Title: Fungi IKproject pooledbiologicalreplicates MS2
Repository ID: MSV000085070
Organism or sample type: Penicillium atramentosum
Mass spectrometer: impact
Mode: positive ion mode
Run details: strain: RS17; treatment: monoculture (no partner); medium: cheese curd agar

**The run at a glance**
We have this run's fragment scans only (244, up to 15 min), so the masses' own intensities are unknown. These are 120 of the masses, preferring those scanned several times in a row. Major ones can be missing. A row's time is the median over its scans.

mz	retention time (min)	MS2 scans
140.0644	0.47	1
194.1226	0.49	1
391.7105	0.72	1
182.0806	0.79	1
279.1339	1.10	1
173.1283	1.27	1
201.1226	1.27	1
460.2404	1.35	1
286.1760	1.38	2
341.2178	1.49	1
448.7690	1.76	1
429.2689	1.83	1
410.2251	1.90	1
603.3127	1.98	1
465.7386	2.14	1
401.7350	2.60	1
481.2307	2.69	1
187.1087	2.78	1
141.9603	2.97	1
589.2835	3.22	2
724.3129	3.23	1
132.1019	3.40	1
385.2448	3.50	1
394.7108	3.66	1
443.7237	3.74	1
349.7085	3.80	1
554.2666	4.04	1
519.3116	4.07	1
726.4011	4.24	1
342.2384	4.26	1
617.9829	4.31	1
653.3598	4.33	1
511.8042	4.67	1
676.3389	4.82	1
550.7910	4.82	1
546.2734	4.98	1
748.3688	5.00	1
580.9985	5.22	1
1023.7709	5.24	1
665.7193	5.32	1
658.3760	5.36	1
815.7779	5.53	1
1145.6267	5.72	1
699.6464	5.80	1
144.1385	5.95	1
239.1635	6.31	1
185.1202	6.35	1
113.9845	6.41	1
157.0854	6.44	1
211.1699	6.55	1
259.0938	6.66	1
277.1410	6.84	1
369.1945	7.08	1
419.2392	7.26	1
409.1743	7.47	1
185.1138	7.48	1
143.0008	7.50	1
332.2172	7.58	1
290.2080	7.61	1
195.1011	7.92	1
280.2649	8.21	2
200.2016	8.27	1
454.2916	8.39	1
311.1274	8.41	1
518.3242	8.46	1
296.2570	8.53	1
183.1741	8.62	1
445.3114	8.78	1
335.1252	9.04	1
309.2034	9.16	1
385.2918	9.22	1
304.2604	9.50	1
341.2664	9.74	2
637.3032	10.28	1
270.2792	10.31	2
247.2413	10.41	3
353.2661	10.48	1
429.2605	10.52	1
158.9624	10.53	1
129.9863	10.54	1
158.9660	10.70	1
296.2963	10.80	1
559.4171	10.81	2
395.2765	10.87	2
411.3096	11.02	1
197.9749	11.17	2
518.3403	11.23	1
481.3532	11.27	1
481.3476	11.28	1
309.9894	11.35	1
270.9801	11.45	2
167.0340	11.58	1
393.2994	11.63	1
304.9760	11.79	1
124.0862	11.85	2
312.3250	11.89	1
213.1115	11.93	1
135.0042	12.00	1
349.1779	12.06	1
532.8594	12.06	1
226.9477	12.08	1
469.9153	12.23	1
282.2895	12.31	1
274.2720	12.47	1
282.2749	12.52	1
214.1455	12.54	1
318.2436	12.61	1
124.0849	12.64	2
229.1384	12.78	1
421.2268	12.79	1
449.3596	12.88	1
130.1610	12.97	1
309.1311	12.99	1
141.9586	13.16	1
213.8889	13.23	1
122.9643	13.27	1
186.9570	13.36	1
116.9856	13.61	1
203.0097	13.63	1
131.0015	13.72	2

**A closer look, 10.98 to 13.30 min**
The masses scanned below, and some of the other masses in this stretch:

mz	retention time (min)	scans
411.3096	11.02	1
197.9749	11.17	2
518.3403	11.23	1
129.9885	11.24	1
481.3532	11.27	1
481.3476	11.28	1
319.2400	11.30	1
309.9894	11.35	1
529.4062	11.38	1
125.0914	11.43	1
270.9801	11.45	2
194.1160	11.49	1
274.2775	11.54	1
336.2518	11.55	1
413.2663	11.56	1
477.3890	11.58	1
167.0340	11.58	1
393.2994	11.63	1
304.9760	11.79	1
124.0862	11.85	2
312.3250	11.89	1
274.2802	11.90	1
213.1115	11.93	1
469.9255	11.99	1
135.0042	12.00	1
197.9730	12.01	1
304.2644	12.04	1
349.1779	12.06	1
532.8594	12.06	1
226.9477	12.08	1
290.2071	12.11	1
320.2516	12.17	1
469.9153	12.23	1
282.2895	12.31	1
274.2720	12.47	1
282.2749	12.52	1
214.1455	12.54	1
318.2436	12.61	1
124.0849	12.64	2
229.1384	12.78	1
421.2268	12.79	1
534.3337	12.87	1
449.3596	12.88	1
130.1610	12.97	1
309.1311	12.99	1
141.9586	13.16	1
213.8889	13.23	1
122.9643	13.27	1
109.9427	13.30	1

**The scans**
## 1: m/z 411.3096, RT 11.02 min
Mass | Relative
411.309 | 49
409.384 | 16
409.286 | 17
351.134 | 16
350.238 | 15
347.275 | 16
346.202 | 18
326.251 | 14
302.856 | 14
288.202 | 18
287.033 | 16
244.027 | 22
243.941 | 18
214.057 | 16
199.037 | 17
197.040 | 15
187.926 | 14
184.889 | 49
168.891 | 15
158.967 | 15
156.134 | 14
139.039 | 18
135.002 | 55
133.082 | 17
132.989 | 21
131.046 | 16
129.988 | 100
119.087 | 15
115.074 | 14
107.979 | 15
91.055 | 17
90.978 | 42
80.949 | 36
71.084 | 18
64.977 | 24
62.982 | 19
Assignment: By mass alone: 119.087 C9H11+, 91.055 C7H7+. Commonly read as 91.055 (benzyl or tropylium), though other structures fit. Formula: undetermined. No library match.

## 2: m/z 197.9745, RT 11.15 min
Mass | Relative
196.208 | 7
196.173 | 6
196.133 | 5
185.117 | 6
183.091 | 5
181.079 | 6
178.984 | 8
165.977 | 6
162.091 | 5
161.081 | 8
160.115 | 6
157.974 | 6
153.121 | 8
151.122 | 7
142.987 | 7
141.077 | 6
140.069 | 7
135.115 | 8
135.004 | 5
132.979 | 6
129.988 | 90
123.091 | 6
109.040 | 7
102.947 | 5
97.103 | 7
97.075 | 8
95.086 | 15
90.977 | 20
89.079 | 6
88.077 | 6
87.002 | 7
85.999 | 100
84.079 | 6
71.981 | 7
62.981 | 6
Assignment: Formula: undetermined. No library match.

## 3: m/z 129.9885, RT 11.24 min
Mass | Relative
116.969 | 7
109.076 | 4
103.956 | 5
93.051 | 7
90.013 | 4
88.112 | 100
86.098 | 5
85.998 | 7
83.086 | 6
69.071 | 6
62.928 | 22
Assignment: Formula: undetermined. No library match.

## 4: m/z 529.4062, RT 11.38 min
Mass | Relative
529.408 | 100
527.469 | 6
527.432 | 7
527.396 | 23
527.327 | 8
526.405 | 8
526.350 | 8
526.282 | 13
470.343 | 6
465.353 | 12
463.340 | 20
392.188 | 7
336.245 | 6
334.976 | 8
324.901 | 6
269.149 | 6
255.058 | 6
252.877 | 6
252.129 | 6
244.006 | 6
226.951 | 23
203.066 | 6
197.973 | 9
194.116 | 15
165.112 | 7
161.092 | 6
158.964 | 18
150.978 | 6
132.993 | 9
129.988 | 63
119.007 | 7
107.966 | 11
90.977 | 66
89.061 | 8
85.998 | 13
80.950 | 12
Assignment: By mass alone: 161.092 C6H13N2O3+, 89.061 C4H9O2+. Formula: undetermined. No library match.

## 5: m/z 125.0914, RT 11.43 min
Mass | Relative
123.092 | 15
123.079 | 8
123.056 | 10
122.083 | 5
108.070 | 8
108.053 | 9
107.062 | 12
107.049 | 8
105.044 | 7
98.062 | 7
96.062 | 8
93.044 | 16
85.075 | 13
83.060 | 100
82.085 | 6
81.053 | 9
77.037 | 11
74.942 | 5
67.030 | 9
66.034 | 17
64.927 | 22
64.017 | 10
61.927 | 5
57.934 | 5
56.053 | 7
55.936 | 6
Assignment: Formula: undetermined. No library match.

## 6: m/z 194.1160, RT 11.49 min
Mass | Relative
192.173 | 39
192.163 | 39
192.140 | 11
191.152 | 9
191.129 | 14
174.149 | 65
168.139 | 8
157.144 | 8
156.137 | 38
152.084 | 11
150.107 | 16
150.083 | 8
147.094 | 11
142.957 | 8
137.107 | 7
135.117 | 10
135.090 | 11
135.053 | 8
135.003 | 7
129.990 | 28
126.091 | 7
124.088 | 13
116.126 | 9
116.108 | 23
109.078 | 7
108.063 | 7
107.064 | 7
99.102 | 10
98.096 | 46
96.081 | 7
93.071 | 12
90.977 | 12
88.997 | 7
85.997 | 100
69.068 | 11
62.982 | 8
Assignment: By mass alone: 116.108 C6H14NO+, 98.096 C6H12N+, 96.081 C6H10N+. Formula: undetermined. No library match.

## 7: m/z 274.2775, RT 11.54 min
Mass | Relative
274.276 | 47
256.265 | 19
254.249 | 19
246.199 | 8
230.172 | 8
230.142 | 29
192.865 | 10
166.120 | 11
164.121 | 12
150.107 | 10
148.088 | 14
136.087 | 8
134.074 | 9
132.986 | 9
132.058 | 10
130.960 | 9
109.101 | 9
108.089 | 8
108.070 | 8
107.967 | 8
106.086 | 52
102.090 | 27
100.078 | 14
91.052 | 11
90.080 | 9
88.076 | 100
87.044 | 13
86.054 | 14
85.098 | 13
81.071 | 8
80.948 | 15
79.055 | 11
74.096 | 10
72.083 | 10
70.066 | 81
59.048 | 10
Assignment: By mass alone: 74.096 C4H12N+, 70.066 C4H8N+, 59.048 C3H7O+. Commonly read as 70.066 (proline immonium), though other structures fit. Formula: undetermined. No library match.

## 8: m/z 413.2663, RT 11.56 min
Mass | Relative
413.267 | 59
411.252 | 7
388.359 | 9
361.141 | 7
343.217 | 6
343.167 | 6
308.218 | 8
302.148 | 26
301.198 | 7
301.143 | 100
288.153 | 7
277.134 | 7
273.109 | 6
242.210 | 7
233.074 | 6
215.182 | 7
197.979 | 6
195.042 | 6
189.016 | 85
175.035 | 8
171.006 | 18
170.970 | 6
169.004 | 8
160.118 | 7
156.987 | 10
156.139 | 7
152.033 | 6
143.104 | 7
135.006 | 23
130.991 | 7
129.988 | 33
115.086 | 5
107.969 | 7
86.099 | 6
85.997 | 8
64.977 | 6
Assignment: Tentatively Diisooctyl phthalate, CC(C)CCCCCOC(=O)c1ccccc1C(=O)OCCCCCC(C)C or a related isomer (C24H38O4, [M+Na]+). Confidence 0.56.
Assigned peaks:
- 135.006 = C5H4NaO3+
- 189.016 = C8H6NaO4+
- 215.182 = C16H23+
- 273.109 = C14H18NaO4+
- 301.143 = C16H22NaO4+
- 413.267 = precursor

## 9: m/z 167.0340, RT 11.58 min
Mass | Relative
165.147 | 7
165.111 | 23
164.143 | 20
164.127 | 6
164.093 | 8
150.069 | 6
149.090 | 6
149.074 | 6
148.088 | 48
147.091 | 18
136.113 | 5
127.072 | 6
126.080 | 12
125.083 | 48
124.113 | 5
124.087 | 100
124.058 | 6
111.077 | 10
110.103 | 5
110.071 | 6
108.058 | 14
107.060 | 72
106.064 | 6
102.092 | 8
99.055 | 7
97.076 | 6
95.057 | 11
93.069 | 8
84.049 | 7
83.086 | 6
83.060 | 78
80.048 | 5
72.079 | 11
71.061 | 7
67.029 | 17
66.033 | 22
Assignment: Formula: undetermined. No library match.

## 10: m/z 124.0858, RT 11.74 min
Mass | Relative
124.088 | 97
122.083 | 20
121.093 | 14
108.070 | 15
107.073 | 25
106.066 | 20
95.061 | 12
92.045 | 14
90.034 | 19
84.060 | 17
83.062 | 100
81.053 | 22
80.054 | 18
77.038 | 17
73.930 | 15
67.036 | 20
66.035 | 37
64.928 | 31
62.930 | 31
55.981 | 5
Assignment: By mass alone: 95.061 C5H7N2+. Formula: undetermined. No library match.

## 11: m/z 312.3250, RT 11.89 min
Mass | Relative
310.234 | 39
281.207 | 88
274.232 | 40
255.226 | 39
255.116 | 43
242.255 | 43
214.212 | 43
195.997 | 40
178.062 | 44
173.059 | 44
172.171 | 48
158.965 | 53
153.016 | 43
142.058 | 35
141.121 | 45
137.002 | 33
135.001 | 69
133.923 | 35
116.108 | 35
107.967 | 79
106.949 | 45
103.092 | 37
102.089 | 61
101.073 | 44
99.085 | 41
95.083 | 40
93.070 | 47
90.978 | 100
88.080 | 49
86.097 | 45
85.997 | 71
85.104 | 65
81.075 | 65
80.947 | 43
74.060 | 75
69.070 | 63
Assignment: Best ion formula, uncertain: C20H42NO+. This spectrum alone may not be enough to confirm it. Much of the strong signal is not assigned to this ion.

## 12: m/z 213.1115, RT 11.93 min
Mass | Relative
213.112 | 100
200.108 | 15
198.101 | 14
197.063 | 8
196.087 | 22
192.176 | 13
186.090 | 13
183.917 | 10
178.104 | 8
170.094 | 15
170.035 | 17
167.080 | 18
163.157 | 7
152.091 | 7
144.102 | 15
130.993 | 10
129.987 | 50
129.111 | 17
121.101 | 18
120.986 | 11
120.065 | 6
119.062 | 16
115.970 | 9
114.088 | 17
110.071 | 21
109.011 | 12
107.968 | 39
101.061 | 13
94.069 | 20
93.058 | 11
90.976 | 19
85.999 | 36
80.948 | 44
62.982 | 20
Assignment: By mass alone: 101.061 C5H9O2+. Formula: undetermined. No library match.

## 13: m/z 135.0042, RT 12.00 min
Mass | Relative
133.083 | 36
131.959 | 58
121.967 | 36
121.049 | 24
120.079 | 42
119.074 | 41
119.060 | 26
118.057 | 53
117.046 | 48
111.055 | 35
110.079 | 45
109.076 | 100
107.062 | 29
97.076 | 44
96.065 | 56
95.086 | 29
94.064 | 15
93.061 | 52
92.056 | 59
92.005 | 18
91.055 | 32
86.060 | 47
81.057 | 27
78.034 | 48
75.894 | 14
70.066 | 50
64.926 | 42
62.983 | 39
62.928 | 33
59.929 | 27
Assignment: Formula: undetermined. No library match.

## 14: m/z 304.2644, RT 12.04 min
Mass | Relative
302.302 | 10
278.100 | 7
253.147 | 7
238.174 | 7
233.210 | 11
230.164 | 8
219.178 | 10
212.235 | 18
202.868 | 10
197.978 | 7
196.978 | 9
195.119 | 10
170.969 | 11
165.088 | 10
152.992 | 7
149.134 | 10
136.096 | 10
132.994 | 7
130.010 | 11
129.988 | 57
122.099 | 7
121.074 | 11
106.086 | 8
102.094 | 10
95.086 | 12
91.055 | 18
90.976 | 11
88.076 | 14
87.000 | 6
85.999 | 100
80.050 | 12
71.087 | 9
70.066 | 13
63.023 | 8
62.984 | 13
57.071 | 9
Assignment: Best ion formula, uncertain: C20H34NO+. Much of the strong signal is not assigned to this ion.

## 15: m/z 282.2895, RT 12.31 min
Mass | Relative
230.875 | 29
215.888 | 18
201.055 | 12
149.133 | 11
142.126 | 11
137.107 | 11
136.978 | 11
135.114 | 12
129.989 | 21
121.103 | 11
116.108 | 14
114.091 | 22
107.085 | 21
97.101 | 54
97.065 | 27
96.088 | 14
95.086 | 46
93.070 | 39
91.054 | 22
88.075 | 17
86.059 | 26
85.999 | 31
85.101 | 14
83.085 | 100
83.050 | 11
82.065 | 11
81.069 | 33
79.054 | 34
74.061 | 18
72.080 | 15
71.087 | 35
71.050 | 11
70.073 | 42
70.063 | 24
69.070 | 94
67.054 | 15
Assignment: By mass alone: 97.101 C7H13+, 95.086 C7H11+, 85.101 C6H13+, 83.085 C6H11+, 79.054 C6H7+, 74.061 C3H8NO+, 71.087 C5H11+, 69.070 C5H9+, 67.054 C5H7+. Candidate ion formulas, none certain: C17H36N3+, score 0.26. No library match.

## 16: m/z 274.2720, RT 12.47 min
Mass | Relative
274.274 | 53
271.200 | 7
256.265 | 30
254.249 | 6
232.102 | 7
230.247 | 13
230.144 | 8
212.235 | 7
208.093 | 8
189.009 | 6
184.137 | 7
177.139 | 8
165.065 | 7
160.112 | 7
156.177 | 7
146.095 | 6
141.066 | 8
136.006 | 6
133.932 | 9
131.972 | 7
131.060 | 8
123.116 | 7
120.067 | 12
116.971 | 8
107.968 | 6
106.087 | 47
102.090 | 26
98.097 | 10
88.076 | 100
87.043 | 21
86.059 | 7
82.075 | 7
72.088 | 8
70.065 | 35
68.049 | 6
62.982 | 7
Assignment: Ion formula C16H36NO2+; adduct and structure open. This scan alone may not settle the call. Confidence 0.91.
Assigned peaks:
- 68.049 = C4H6N+
- 70.065 = C4H8N+
- 87.043 = C4H7O2+
- 88.076 = C4H10NO+
- 98.097 = C6H12N+
- 106.087 = C4H12NO2+
- 123.116 = C9H15+
- 256.265 = C16H34NO+
- 274.274 = precursor
Structure candidates, most likely first:
- Palmitic acid, CCCCCCCCCCCCCCCC(=O)O as [M+NH4]+, p=21%
- Lauryldiethanolamine, CCCCCCCCCCCCN(CCO)CCO as [M+H]+, p=4%
- something else, p=75%

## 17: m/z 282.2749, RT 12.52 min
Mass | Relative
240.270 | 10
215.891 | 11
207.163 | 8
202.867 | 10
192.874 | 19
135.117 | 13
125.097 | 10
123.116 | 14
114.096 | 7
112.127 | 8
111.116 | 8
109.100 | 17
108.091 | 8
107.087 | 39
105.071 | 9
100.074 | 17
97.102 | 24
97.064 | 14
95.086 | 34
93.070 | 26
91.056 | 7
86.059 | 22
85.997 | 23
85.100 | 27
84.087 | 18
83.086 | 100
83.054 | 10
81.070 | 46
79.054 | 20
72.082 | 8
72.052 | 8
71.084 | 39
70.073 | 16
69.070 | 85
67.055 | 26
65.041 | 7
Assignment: By mass alone: 81.070 C6H9+, 79.054 C6H7+, 69.070 C5H9+, 67.055 C5H7+. Formula: undetermined. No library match.

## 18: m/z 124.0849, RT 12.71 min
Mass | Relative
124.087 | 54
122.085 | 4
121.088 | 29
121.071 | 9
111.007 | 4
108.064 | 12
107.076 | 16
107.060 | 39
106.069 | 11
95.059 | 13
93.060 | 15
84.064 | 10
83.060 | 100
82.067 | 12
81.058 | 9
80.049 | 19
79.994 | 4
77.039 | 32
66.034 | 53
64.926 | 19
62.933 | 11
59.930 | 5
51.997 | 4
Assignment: By mass alone: 83.060 C4H7N2+. Formula: undetermined. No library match.

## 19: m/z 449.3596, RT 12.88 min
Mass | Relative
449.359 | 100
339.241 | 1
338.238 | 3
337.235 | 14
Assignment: Likely formula C26H50O4 ([M+Na]+, ion C26H50NaO4+). Confidence 0.77.
Assigned peaks:
- 337.235 = C18H34NaO4+
- 449.359 = precursor

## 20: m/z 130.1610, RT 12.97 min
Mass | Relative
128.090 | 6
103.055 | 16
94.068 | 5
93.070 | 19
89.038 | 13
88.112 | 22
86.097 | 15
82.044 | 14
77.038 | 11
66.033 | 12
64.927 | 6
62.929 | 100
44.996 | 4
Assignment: By mass alone: 88.112 C5H14N+, 86.097 C5H12N+. Commonly read as 86.097 (leucine or isoleucine immonium), though other structures fit. Formula: undetermined. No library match.

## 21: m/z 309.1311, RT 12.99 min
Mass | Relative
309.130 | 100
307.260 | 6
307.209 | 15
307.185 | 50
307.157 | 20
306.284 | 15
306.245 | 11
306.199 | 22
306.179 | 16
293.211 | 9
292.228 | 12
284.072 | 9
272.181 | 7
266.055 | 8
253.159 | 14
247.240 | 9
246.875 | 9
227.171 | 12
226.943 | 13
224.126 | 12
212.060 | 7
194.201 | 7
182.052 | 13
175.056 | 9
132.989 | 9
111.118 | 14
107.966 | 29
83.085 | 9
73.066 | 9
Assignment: By mass alone: 111.118 C8H15+, 83.085 C6H11+, 73.066 C4H9O+. Formula: undetermined. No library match.

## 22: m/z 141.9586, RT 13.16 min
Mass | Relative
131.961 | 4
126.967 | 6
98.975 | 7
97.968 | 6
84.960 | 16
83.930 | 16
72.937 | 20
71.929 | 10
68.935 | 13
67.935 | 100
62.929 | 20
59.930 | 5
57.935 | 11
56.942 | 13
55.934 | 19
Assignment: Reads as inorganic or metal-containing ion. Confidence 0.80.

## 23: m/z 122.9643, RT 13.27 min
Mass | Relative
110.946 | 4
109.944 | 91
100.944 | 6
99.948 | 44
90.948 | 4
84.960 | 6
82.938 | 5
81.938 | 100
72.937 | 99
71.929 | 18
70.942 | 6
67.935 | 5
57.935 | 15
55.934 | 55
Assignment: Reads as inorganic or metal-containing ion. Confidence 0.80.

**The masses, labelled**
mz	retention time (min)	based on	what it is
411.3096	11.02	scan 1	not assigned
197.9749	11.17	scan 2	not assigned
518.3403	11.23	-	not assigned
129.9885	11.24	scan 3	not assigned
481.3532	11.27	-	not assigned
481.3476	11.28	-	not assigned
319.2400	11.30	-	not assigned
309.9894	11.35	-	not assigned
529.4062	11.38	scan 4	not assigned
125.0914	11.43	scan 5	not assigned
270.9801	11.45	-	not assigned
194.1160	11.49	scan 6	not assigned
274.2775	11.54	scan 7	not assigned
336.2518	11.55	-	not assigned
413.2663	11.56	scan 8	tentatively Diisooctyl phthalate or an isomer, C24H38O4 [M+Na]+, usually a lab contaminant
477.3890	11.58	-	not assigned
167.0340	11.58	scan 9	not assigned
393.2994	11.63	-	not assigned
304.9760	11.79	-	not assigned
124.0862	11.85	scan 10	not assigned
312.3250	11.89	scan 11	tentatively C20H42NO+ (the spectrum may be mixed)
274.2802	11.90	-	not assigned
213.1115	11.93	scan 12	not assigned
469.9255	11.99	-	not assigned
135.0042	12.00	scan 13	not assigned
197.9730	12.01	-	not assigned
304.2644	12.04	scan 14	tentatively C20H34NO+ (the spectrum may be mixed)
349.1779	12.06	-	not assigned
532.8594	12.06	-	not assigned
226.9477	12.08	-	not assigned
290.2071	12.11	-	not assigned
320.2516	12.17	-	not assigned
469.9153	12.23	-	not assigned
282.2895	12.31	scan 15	not assigned
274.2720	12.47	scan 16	probably C16H36NO2+
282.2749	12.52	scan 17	not assigned
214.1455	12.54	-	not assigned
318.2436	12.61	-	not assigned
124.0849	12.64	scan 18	not assigned
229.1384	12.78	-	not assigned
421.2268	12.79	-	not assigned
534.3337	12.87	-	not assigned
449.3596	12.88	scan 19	probably C26H50O4 [M+Na]+
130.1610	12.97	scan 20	not assigned
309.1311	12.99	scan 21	not assigned
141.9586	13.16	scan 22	probably an inorganic or metal-containing ion
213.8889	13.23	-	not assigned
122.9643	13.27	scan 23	probably an inorganic or metal-containing ion
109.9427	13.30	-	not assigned